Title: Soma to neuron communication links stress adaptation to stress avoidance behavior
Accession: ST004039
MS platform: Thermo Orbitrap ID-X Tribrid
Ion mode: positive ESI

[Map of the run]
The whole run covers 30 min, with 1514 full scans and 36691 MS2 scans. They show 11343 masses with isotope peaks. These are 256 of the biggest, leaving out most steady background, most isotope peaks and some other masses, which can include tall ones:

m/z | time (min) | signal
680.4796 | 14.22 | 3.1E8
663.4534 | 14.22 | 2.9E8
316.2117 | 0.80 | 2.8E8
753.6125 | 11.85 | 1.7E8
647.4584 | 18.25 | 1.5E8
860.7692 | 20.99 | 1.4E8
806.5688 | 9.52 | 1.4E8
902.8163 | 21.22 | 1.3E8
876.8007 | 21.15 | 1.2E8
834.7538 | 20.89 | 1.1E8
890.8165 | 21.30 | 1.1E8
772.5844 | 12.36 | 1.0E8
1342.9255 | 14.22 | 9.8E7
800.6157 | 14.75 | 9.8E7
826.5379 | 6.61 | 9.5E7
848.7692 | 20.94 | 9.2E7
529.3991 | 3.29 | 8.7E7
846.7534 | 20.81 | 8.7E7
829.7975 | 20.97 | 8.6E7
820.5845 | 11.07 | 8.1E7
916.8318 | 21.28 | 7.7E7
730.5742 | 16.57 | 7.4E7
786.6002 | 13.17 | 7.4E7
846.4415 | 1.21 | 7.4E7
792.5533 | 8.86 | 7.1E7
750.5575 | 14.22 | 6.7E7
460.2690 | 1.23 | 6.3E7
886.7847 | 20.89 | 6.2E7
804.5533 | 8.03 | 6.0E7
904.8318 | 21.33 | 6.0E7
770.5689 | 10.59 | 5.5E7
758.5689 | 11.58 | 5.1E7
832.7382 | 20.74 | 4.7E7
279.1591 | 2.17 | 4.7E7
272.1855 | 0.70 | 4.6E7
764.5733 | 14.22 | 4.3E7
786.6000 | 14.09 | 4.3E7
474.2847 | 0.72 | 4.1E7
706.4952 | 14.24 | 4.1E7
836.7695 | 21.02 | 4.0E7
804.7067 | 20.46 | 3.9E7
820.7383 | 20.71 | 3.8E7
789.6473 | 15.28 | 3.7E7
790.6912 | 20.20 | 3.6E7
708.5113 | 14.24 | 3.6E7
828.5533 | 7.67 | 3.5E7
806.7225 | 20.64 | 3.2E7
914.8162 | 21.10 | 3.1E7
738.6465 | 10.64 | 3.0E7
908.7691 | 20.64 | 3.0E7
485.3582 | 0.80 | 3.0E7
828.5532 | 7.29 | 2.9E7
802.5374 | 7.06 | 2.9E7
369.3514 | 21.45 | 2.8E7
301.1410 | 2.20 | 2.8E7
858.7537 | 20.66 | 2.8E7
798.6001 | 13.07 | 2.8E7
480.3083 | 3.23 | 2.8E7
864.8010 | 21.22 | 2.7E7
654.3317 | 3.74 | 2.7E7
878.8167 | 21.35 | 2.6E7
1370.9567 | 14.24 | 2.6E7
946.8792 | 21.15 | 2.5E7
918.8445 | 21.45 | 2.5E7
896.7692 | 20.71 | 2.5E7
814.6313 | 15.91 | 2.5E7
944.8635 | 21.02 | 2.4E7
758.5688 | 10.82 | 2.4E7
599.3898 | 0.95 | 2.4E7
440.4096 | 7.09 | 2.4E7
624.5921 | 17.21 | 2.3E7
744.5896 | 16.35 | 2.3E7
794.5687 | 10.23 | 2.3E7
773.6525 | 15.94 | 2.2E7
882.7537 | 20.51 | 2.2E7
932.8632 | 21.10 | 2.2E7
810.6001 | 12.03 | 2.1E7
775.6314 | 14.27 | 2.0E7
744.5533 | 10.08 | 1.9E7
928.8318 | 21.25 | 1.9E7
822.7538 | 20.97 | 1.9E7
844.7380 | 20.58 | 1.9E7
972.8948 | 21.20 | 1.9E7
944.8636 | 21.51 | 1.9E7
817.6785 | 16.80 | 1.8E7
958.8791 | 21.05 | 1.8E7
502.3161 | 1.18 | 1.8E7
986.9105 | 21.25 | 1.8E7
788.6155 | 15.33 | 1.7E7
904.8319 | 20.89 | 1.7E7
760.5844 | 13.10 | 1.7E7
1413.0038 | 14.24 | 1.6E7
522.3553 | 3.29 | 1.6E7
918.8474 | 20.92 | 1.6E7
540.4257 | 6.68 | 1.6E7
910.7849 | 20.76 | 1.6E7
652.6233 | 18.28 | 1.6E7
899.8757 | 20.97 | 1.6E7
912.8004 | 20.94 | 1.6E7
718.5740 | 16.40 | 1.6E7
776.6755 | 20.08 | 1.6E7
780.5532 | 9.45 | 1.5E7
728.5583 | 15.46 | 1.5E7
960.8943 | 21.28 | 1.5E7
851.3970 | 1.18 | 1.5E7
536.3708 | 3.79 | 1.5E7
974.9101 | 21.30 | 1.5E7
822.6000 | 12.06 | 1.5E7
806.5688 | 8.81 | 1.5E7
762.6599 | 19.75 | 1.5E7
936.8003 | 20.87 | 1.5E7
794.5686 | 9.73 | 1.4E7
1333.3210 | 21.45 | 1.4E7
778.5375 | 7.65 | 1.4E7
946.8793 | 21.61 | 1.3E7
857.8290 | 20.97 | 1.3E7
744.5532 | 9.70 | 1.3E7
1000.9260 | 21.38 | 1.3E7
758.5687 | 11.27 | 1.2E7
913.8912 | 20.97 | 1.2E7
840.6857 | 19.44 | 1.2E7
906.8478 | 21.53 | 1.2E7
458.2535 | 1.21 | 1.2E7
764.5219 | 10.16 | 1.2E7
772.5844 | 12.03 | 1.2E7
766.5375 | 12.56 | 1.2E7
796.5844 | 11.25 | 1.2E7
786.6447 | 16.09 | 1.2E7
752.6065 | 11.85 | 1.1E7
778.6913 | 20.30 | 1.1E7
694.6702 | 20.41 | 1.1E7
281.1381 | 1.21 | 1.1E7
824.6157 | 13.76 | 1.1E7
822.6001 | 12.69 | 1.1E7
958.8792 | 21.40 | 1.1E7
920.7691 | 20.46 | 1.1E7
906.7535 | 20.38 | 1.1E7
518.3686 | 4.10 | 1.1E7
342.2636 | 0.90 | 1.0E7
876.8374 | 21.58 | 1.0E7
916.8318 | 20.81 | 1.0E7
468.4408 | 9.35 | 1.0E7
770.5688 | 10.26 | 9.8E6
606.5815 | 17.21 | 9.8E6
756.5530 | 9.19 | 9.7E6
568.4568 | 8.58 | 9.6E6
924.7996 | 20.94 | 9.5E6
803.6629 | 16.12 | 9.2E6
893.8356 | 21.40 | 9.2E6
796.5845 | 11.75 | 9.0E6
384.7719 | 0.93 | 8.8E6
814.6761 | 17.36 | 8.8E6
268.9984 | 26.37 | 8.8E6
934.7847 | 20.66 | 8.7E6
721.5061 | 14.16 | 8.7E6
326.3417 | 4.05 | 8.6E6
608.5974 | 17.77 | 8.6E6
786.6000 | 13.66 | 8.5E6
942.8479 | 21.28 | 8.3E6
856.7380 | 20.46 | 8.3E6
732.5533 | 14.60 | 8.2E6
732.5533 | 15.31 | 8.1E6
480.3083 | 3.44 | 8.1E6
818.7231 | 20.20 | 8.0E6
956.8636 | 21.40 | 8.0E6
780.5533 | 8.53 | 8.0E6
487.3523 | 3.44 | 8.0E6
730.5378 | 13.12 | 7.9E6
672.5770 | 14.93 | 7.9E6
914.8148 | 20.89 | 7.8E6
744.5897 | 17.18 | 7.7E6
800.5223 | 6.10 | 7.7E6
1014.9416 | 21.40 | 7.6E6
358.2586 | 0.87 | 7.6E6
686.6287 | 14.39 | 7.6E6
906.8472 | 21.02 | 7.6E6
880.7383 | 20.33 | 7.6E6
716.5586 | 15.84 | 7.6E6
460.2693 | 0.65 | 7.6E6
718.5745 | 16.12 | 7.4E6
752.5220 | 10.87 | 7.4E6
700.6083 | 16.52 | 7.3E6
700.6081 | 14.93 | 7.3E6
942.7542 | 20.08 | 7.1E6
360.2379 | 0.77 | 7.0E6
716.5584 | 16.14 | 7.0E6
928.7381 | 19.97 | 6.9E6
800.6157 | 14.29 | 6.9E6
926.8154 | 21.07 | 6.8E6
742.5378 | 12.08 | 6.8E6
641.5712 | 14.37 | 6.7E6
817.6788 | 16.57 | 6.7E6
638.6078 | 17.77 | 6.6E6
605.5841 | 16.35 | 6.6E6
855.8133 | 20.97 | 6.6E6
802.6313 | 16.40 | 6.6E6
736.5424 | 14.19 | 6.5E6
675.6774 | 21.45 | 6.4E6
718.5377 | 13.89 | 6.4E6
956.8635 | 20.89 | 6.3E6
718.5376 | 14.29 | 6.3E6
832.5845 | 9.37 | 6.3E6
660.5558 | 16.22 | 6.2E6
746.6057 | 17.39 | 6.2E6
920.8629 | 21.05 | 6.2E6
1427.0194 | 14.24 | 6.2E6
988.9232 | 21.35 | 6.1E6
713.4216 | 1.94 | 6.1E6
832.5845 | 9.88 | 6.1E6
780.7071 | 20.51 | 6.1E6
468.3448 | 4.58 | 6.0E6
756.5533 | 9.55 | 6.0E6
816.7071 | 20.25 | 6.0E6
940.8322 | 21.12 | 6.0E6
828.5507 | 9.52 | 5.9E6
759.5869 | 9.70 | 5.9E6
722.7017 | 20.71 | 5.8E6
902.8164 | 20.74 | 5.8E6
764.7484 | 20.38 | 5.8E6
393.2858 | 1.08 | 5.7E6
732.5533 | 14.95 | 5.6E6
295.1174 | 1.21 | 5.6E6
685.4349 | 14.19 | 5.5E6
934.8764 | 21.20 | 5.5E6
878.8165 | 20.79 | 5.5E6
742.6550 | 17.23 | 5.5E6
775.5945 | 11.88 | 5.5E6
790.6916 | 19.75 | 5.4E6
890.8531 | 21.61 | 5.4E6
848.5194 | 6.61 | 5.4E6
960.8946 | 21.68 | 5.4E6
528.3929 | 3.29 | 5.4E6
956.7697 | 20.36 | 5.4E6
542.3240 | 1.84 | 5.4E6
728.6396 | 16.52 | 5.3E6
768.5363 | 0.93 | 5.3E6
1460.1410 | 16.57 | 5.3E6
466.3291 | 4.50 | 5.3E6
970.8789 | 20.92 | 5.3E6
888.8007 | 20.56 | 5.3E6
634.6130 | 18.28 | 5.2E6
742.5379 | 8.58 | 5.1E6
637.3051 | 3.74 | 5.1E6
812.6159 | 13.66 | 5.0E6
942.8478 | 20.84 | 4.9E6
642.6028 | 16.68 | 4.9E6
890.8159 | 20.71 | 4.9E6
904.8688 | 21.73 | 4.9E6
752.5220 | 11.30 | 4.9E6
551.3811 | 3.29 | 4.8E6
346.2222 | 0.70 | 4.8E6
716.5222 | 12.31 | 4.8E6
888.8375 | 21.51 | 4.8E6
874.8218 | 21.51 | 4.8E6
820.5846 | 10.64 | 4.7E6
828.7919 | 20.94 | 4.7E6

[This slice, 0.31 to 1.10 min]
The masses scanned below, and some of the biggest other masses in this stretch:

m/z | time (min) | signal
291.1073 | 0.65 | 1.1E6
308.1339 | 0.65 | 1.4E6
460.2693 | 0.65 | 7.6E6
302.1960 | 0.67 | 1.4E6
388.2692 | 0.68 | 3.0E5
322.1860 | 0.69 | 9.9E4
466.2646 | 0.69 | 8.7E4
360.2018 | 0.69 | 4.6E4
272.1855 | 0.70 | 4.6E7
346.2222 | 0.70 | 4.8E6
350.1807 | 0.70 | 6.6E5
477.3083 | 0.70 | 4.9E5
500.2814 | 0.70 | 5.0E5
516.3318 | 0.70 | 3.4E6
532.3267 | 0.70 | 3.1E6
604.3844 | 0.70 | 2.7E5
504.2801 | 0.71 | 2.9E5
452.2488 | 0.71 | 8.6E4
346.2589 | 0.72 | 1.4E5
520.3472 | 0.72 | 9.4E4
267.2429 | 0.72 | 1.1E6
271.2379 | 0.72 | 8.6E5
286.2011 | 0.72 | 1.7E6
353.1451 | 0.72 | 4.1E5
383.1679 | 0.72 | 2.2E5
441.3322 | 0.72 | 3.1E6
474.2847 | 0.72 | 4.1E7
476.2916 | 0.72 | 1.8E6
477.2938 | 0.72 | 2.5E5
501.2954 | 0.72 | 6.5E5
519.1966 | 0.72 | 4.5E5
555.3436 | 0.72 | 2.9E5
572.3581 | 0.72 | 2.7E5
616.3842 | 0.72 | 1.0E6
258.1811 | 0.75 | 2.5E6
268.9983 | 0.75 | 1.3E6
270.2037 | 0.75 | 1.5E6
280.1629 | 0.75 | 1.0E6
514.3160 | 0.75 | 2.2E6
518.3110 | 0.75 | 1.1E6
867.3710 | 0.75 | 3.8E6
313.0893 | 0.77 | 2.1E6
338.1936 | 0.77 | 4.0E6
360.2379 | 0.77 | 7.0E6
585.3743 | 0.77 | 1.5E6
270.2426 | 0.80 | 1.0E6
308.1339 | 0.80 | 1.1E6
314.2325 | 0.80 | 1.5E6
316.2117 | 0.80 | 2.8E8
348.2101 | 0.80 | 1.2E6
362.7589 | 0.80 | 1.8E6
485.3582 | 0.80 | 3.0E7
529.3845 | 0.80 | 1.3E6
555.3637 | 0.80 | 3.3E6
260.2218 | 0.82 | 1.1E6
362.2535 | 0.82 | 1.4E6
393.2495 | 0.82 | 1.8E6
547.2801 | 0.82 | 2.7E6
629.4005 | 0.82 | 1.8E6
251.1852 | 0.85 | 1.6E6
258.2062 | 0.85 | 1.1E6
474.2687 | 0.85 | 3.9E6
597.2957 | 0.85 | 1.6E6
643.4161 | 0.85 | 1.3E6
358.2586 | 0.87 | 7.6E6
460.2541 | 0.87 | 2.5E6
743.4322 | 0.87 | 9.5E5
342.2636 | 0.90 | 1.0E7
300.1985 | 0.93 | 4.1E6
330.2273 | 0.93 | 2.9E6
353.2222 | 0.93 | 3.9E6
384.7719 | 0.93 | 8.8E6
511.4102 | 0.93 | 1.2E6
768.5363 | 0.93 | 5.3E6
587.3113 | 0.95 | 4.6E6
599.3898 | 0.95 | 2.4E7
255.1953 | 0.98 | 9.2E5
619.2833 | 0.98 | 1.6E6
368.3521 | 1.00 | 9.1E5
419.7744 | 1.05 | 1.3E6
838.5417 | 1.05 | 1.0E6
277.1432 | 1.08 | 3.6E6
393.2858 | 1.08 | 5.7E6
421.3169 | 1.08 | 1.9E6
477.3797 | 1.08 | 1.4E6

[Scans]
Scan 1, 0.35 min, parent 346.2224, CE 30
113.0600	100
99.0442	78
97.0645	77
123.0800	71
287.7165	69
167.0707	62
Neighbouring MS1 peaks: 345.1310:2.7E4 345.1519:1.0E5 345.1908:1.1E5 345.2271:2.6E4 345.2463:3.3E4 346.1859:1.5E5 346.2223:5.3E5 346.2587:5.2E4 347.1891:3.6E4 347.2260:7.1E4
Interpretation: Ion formula probably C17H32NO6+.
Fragment ions: 97.0645: C6H9O+; 99.0442: C5H7O2+; 113.0600: C6H9O2+; 123.0800: C8H11O+; 167.0707: C9H11O3+

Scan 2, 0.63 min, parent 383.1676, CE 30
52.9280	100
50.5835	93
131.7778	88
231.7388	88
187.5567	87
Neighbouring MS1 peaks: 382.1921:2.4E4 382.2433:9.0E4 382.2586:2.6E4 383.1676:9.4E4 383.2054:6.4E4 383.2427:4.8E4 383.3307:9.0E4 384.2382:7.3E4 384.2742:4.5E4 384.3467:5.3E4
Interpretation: Ion formula probably C17H28NaO8+. Another ion of the same compound would help confirm this. Some main peaks are unassigned, so the spectrum may be mixed. The spectrum may be mixed.

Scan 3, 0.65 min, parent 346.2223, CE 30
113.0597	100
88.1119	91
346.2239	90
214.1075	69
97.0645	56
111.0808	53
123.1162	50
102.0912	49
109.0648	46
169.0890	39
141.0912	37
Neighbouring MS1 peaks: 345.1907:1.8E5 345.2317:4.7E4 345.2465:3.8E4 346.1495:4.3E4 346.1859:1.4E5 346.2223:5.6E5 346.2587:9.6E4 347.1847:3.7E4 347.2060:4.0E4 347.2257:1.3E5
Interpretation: Ion formula probably C17H32NO6+.
Fragment ions: 88.1119: C5H14N+; 97.0645: C6H9O+; 102.0912: C5H12NO+; 109.0648: C7H9O+; 111.0808: C7H11O+; 113.0597: C6H9O2+; 123.1162: C9H15+; 141.0912: C8H13O2+; 169.0890: C12H11N+•; 214.1075: C10H16NO4+ (C7H16O2 lost); 346.2239: precursor

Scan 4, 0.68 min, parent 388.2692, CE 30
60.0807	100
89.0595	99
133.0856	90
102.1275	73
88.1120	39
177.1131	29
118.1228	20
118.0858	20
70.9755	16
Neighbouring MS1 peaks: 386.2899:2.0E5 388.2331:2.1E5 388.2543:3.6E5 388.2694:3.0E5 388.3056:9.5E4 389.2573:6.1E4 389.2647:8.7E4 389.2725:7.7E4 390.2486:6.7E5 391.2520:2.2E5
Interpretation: Ion formula probably C20H38NO6+. A better scan would help confirm this. The spectrum may be mixed.
Fragment ions: 60.0807: C3H10N+; 88.1120: C5H14N+; 89.0595: C4H9O2+; 102.1275: C6H16N+; 118.0858: C5H12NO2+; 118.1228: C6H16NO+; 133.0856: C6H13O3+

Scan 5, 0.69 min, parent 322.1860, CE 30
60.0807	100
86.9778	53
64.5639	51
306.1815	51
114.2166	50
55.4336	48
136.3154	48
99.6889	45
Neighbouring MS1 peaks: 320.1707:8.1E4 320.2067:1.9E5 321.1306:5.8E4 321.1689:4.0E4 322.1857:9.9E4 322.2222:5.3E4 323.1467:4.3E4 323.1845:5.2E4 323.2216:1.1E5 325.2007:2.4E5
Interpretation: Ion formula probably C14H28NO7+. A better scan would help confirm this. Some main peaks are unassigned, so the spectrum may be mixed.

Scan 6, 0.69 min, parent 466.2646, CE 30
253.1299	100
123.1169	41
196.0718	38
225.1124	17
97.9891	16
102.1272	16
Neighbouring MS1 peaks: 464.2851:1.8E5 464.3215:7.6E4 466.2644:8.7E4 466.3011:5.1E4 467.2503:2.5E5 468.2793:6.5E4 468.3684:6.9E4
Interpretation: Low-mass fragments fit 123.1169 C9H15+, 102.1272 C6H16N+. Formula: undetermined. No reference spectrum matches.

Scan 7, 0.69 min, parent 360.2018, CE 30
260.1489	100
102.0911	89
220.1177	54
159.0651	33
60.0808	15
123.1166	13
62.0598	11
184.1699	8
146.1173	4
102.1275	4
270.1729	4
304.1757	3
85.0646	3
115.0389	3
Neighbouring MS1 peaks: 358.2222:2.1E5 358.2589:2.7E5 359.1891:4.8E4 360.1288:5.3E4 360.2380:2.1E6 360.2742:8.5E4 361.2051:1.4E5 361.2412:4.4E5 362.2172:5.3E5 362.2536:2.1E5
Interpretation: Low-mass fragments fit 159.0651 C7H11O4+, 123.1166 C9H15+, 102.0911 C5H12NO+, 62.0598 C2H8NO+, 60.0808 C3H10N+. Formula: undetermined. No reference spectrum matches. The spectrum may be mixed.

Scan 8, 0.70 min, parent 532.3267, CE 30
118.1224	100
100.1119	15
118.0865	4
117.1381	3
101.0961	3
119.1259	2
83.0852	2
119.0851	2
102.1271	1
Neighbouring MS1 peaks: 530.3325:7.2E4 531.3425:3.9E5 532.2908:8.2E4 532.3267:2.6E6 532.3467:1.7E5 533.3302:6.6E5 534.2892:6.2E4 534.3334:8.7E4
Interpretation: Ion formula probably C30H46NO7+. Another ion of the same compound would help confirm this.
Fragment ions: 100.1119: C6H14N+; 118.1224: C6H16NO+

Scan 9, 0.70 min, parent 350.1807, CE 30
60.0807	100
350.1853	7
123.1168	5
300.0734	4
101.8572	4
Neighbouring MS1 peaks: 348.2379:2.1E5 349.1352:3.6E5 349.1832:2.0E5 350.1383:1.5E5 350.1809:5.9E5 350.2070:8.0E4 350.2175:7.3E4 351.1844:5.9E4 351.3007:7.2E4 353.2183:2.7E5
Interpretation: Ion formula probably C15H28NO8+.
Fragment ions: 60.0807: C3H10N+; 123.1168: C9H15+

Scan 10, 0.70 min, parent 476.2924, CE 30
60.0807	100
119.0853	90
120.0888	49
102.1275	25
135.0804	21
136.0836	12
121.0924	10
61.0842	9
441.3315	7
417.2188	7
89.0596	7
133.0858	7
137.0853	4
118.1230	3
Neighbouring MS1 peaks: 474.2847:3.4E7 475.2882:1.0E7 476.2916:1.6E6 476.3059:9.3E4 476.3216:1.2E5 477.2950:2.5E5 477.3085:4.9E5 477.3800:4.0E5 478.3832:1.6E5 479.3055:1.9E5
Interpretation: Low-mass fragments fit 135.0804 C9H11O+, 133.0858 C6H13O3+, 119.0853 C9H11+, 102.1275 C6H16N+, 89.0596 C4H9O2+, 60.0807 C3H10N+. Formula: undetermined. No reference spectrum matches.

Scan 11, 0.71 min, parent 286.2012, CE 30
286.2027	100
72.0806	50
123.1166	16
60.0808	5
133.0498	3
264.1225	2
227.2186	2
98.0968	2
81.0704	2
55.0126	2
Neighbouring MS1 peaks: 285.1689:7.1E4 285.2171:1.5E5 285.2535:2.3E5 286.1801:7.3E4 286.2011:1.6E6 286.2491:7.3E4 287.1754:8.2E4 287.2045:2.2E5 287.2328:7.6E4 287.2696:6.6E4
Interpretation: Candidate ion formulas, none certain: C15H28NO4+ 0.78. If C15H28NO4+: assigned product ions: 133.0498 C5H9O4+, 123.1166 C9H15+, 72.0806 C4H10N+, 60.0808 C3H10N+. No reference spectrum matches.

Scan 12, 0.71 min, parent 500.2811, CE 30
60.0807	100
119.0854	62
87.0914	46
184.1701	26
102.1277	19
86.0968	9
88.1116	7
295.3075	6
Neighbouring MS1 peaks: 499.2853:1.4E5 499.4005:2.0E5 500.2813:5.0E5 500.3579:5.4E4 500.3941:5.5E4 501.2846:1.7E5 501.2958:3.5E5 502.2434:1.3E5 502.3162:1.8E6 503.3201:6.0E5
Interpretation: Low-mass fragments fit 119.0854 C9H11+, 102.1277 C6H16N+, 88.1116 C5H14N+, 87.0914 C4H11N2+, 60.0807 C3H10N+. Formula: undetermined. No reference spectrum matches.

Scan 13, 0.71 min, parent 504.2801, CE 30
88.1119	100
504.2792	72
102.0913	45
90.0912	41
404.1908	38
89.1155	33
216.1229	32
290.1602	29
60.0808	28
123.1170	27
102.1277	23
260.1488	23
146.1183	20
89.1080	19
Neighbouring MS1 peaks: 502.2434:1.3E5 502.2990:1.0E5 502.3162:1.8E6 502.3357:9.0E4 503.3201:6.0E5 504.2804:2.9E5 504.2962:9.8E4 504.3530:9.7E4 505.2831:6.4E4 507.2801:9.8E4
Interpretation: Candidate ion formulas, none certain: C24H42NO10+ 0.87. If C24H42NO10+: peaks explained: 404.1908 C18H30NO9+, 290.1602 C13H24NO6+, 260.1488 C12H22NO5+, 216.1229 C10H18NO4+, 123.1170 C9H15+. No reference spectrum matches.

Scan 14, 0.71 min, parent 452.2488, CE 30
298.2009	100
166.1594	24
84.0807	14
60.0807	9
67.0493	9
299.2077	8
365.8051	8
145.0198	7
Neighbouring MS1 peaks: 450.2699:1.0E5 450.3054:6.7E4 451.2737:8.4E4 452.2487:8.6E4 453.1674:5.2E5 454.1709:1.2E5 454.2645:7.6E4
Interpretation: Low-mass fragments fit 84.0807 C5H10N+, 60.0807 C3H10N+. Formula: undetermined. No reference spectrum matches.

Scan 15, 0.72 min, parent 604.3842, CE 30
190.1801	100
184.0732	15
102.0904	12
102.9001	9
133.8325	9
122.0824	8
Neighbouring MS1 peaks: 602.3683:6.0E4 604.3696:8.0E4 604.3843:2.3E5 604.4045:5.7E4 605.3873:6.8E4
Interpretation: Candidate ion formulas, none certain: C34H54NO8+ 0.41. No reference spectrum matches.

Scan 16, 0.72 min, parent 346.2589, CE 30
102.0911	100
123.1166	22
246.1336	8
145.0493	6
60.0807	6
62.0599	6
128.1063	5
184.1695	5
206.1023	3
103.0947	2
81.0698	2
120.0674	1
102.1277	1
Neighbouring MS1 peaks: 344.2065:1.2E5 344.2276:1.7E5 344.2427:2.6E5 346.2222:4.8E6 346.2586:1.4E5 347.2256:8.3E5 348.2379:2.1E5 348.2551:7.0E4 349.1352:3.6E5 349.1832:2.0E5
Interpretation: Ion formula probably C18H36NO5+. Another ion of the same compound would help confirm this. The spectrum may be mixed.
Fragment ions: 60.0807: C3H10N+; 62.0599: C2H8NO+; 102.0911: C5H12NO+; 123.1166: C9H15+; 128.1063: C7H14NO+; 145.0493: C6H9O4+; 184.1695: C11H22NO+ (C7H14O4 lost); 246.1336: C11H20NO5+ (C7H16 lost)

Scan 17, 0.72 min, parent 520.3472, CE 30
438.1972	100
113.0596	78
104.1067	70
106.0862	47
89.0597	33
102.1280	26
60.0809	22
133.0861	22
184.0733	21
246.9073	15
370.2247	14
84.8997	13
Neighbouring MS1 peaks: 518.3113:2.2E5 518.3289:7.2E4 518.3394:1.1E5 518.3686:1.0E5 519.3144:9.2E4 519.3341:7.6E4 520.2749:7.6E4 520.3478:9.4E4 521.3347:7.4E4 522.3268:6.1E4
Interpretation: Low-mass fragments fit 133.0861 C6H13O3+, 113.0596 C6H9O2+, 106.0862 C4H12NO2+, 104.1067 C5H14NO+, 102.1280 C6H16N+, 89.0597 C4H9O2+, 60.0809 C3H10N+. Possible markers: 133.0861 (polyethylene glycol unit), 104.1067 (choline), 89.0597 (polyethylene glycol unit). Formula: undetermined. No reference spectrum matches.

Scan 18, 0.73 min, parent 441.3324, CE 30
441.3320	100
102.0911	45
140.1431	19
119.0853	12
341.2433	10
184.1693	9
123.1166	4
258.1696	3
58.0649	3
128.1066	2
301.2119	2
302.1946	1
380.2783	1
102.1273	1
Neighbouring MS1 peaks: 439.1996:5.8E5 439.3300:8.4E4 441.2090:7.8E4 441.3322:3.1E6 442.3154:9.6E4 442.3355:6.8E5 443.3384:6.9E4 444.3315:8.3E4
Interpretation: Ion formula C24H45N2O5+; adduct and structure open. Class: Piperidines.
Fragment ions: 58.0649: C3H8N+; 102.0911: C5H12NO+; 119.0853: C9H11+; 123.1166: C9H15+; 128.1066: C7H14NO+; 140.1431: C9H18N+; 184.1693: C11H22NO+; 258.1696: C13H24NO4+ (C11H21NO lost); 301.2119: C15H29N2O4+ (C9H16O lost); 341.2433: C18H33N2O4+ (C6H12O lost); 441.3320: precursor

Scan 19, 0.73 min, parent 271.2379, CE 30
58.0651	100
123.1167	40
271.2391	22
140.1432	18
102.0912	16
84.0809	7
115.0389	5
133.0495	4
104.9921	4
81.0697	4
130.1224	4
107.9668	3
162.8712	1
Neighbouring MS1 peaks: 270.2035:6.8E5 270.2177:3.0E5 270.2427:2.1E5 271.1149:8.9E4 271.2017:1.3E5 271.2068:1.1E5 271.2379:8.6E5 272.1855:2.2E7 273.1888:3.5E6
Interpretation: Likely formula C15H30N2O2 ([M+H]+, ion C15H31N2O2+).
Fragment ions: 58.0651: C3H8N+; 84.0809: C5H10N+ (C10H21NO2 lost); 102.0912: C5H12NO+ (C10H19NO lost); 123.1167: C9H15+ (C6H16N2O2 lost); 140.1432: C9H18N+ (C6H13NO2 lost); 271.2391: precursor

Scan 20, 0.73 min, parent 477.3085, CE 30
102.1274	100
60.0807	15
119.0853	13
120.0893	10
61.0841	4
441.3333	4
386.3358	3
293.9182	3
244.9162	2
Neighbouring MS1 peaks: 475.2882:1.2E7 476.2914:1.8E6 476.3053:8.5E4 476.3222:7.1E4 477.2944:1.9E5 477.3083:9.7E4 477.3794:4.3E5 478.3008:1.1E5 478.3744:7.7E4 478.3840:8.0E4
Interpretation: Low-mass fragments fit 119.0853 C9H11+, 102.1274 C6H16N+, 60.0807 C3H10N+. Candidate ion formulas, none certain: C28H42N2NaO3+ 0.09. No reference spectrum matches. The spectrum may be mixed.

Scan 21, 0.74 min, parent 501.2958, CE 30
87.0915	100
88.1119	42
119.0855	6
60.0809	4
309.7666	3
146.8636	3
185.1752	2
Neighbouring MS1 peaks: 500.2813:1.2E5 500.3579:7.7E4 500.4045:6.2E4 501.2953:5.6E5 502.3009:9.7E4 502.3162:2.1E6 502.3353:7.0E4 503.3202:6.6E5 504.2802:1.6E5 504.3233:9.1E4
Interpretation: Candidate ion formulas, none certain: C28H41N2O6+ 0.57. If C28H41N2O6+: fragment formulas: 119.0855 C9H11+, 88.1119 C5H14N+, 87.0915 C4H11N2+, 60.0809 C3H10N+. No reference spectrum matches.

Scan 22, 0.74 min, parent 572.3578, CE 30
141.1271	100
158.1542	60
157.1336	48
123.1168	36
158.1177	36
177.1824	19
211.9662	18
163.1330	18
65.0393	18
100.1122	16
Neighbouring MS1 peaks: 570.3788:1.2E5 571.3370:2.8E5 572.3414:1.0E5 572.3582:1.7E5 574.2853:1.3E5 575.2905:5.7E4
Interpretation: Low-mass fragments fit 163.1330 C8H19O3+, 158.1177 C8H16NO2+, 157.1336 C8H17N2O+, 141.1271 C9H17O+, 123.1168 C9H15+, 100.1122 C6H14N+. Formula: undetermined. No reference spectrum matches.

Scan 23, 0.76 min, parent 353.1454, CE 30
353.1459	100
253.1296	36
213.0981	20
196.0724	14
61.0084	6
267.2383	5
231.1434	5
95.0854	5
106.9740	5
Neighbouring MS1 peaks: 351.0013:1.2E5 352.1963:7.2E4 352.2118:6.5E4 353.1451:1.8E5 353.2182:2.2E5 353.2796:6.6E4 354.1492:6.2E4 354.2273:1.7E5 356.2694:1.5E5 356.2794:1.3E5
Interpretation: Candidate ion formulas, none certain: C15H21N4O6+ 0.53. The first would be C15H20N4O6 as [M+H]+. If C15H21N4O6+: fragments: 253.1296 C11H17N4O3+, 213.0981 C8H13N4O3+, 95.0854 C7H11+. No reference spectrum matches. The spectrum may be mixed.

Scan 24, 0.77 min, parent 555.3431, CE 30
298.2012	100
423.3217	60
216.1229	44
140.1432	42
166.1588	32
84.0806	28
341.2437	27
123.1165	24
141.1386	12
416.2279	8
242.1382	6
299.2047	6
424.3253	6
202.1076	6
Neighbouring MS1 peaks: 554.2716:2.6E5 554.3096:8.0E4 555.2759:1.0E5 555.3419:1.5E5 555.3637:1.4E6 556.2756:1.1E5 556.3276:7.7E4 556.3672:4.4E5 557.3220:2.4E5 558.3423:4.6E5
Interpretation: Ion formula probably C32H47N2O6+. Another ion of the same compound would help confirm this. The spectrum may be mixed.
Fragment ions: 84.0806: C5H10N+; 123.1165: C9H15+; 140.1432: C9H18N+; 141.1386: C8H17N2+; 166.1588: C11H20N+; 202.1076: C9H16NO4+; 216.1229: C10H18NO4+; 242.1382: C12H20NO4+; 298.2012: C16H28NO4+; 341.2437: C18H33N2O4+; 423.3217: C24H43N2O4+ (C8H4O2 lost)

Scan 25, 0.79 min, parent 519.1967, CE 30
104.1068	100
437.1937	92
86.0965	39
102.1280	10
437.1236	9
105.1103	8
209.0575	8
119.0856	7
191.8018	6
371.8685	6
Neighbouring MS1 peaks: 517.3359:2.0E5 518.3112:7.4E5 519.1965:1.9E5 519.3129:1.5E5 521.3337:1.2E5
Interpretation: Low-mass fragments fit 119.0856 C9H11+, 104.1068 C5H14NO+, 102.1280 C6H16N+, 86.0965 C5H12N+. Possible markers: 104.1068 (choline), 86.0965 (leucine or isoleucine immonium). Formula: undetermined. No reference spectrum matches.

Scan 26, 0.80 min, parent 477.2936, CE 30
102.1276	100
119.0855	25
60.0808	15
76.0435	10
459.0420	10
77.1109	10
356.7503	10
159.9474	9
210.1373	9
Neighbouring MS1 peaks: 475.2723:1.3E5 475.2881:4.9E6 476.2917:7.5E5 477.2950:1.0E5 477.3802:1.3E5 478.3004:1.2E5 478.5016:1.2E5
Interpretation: Low-mass fragments fit 119.0855 C9H11+, 102.1276 C6H16N+, 60.0808 C3H10N+. Formula: undetermined. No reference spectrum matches. The spectrum may be mixed.

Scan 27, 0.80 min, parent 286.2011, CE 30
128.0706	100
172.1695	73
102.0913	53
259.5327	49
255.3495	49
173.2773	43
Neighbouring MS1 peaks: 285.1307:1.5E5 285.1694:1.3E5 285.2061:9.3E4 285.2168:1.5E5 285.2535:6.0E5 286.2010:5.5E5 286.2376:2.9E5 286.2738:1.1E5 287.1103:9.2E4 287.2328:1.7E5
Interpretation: Ion formula C15H28NO4+; adduct and structure open.
Fragment ions: 102.0913: C5H12NO+ (C10H16O3 lost); 128.0706: C6H10NO2+ (C9H18O2 lost); 172.1695: C10H22NO+ (C5H6O3 lost)

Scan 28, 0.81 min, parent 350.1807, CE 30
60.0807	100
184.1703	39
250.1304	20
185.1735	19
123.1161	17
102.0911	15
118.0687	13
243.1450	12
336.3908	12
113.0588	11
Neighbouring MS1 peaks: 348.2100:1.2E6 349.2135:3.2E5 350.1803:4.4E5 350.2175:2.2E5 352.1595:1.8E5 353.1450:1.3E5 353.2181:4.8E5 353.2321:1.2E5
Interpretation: Low-mass fragments fit 102.0911 C5H12NO+, 60.0807 C3H10N+. Formula: undetermined. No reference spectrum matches.

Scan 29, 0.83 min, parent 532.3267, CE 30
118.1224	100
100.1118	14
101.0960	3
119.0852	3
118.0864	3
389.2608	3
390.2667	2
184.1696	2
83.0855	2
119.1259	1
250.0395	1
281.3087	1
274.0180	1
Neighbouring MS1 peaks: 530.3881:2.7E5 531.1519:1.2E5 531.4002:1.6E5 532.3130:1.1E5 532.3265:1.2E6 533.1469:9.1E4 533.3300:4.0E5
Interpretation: Ion formula probably C30H46NO7+. Another ion of the same compound would help confirm this.
Fragment ions: 100.1118: C6H14N+; 118.1224: C6H16NO+

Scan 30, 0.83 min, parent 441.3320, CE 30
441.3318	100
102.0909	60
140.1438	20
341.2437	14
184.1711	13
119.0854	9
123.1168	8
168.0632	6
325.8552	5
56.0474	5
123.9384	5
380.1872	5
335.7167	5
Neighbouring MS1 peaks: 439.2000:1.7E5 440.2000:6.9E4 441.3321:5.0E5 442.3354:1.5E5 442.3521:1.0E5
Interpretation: Likely formula C24H44N2O5 ([M+H]+, ion C24H45N2O5+). Class: Piperidines.
Ranked candidates for C24H44N2O5 [M+H]+: CC1(C)CC(OC(=O)CCC(=O)OC2CC(C)(C)N(CCO)C(C)(C)C2)CC(C)(C)N1 (in silico), p=12%; none of these, p=88%
Fragment ions: 102.0909: C5H12NO+; 119.0854: C9H11+; 123.1168: C9H15+; 140.1438: C9H18N+; 341.2437: C18H33N2O4+ (C6H12O lost); 441.3318: precursor

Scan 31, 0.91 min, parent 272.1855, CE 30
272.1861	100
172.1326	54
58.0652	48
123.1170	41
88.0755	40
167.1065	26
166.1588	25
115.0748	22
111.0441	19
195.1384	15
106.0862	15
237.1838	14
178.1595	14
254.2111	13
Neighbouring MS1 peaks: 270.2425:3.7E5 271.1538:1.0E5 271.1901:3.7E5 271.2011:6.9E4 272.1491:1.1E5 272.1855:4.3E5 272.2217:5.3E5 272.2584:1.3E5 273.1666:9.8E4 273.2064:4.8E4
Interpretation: Ion formula C14H26NO4+; adduct and structure open.
Fragment ions: 58.0652: C3H8N+; 88.0755: C4H10NO+ (C10H16O3 lost); 106.0862: C4H12NO2+ (C10H14O2 lost); 111.0441: C6H7O2+ (C8H19NO2 lost); 115.0748: C6H11O2+ (C8H15NO2 lost); 123.1170: C9H15+ (C5H11NO4 lost); 166.1588: C11H20N+ (C3H6O4 lost); 167.1065: C10H15O2+ (C4H11NO2 lost); 172.1326: C9H18NO2+ (C5H8O2 lost); 178.1595: C12H20N+ (C2H6O4 lost); 195.1384: C12H19O2+ (C2H7NO2 lost); 272.1861: precursor

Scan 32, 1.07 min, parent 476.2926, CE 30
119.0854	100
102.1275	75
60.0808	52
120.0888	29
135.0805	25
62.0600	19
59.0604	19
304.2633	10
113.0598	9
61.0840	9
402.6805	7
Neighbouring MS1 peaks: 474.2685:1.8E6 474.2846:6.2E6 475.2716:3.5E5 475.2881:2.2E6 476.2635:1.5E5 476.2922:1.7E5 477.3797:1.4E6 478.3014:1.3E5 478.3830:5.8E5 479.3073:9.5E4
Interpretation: Low-mass fragments fit 135.0805 C9H11O+, 119.0854 C9H11+, 113.0598 C6H9O2+, 102.1275 C6H16N+, 62.0600 C2H8NO+, 60.0808 C3H10N+, 59.0604 C2H7N2+. Formula: undetermined. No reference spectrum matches.

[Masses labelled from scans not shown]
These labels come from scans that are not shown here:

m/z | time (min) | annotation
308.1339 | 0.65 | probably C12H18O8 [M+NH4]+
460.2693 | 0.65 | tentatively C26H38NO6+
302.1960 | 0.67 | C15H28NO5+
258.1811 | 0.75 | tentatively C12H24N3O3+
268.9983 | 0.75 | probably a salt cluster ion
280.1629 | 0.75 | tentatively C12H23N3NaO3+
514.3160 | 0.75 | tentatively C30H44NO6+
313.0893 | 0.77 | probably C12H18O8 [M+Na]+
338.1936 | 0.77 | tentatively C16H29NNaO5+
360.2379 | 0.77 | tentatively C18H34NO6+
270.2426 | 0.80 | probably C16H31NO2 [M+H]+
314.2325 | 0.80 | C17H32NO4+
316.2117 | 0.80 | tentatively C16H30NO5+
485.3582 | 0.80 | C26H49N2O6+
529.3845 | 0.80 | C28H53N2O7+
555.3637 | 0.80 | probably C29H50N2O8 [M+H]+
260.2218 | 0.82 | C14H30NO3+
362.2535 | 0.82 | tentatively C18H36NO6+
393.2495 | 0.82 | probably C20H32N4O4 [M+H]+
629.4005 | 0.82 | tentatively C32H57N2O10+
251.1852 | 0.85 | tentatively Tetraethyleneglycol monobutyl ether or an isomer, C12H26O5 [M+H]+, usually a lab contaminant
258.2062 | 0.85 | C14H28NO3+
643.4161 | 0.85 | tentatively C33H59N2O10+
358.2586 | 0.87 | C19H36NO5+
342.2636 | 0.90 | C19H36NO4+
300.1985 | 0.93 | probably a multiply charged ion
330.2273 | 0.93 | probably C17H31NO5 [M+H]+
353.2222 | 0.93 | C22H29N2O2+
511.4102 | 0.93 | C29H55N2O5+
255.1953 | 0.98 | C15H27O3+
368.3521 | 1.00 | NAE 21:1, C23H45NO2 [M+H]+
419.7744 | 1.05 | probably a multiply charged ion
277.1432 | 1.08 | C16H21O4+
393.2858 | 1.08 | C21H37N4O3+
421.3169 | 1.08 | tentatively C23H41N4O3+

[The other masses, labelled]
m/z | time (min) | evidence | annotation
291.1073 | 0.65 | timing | probably [M+H]+ of the molecule that gives 308.1339 (C12H18O8)
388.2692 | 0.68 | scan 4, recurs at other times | tentatively C20H38NO6+ (the spectrum may be mixed) (perhaps background, or a peak's tail)
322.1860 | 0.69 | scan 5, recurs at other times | tentatively C14H28NO7+ (the spectrum may be mixed) (perhaps background, or a peak's tail)
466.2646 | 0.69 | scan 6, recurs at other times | unknown (perhaps background, or a peak's tail)
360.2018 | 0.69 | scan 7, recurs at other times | unknown (perhaps background, or a peak's tail)
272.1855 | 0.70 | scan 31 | C14H26NO4+
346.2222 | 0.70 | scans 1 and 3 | tentatively C17H32NO6+
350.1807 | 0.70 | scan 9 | tentatively C15H28NO8+
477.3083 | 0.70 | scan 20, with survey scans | probably an isotope peak of 474.2847
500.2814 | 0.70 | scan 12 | unknown
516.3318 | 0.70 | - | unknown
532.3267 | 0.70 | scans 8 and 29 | tentatively C30H46NO7+
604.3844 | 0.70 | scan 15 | unknown
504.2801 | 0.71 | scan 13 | unknown
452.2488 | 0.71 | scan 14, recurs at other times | unknown (perhaps background, or a peak's tail)
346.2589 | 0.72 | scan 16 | tentatively C18H36NO5+ (the spectrum may be mixed)
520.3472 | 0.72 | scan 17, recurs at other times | unknown (perhaps background, or a peak's tail)
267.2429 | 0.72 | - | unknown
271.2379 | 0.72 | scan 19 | probably C15H30N2O2 [M+H]+
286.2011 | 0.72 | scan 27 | C15H28NO4+
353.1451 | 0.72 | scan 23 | unknown
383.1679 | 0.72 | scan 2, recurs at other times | tentatively C17H28NaO8+ (the spectrum may be mixed) (perhaps background, or a peak's tail)
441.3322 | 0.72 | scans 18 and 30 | probably C24H44N2O5 [M+H]+
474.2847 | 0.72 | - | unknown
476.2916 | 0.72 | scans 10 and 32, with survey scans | probably an isotope peak of 474.2847
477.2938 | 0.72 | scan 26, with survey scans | probably an isotope peak of 474.2847
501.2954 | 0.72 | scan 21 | unknown
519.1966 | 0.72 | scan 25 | unknown
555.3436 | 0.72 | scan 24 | tentatively C32H47N2O6+ (the spectrum may be mixed)
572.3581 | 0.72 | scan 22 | unknown
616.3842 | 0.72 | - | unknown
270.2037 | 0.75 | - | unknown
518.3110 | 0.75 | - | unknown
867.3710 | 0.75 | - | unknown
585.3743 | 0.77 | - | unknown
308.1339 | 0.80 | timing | probably [M+NH4]+ of the molecule that gives 313.0893 (C12H18O8)
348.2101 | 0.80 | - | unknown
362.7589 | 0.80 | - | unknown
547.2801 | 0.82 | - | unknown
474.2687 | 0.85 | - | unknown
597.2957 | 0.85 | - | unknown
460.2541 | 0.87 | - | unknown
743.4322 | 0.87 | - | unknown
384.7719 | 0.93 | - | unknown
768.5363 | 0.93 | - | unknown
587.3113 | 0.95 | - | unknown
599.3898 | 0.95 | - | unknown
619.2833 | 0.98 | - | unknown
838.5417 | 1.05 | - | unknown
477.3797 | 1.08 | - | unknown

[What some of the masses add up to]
- At 0.65 min, 2 masses probably come from one molecule, C12H18O8: 308.1339 [M+NH4]+ and 291.1073 [M+H]+.
- At 0.77 min, 2 masses probably come from one molecule, C12H18O8: 313.0893 [M+Na]+ and 308.1339 [M+NH4]+.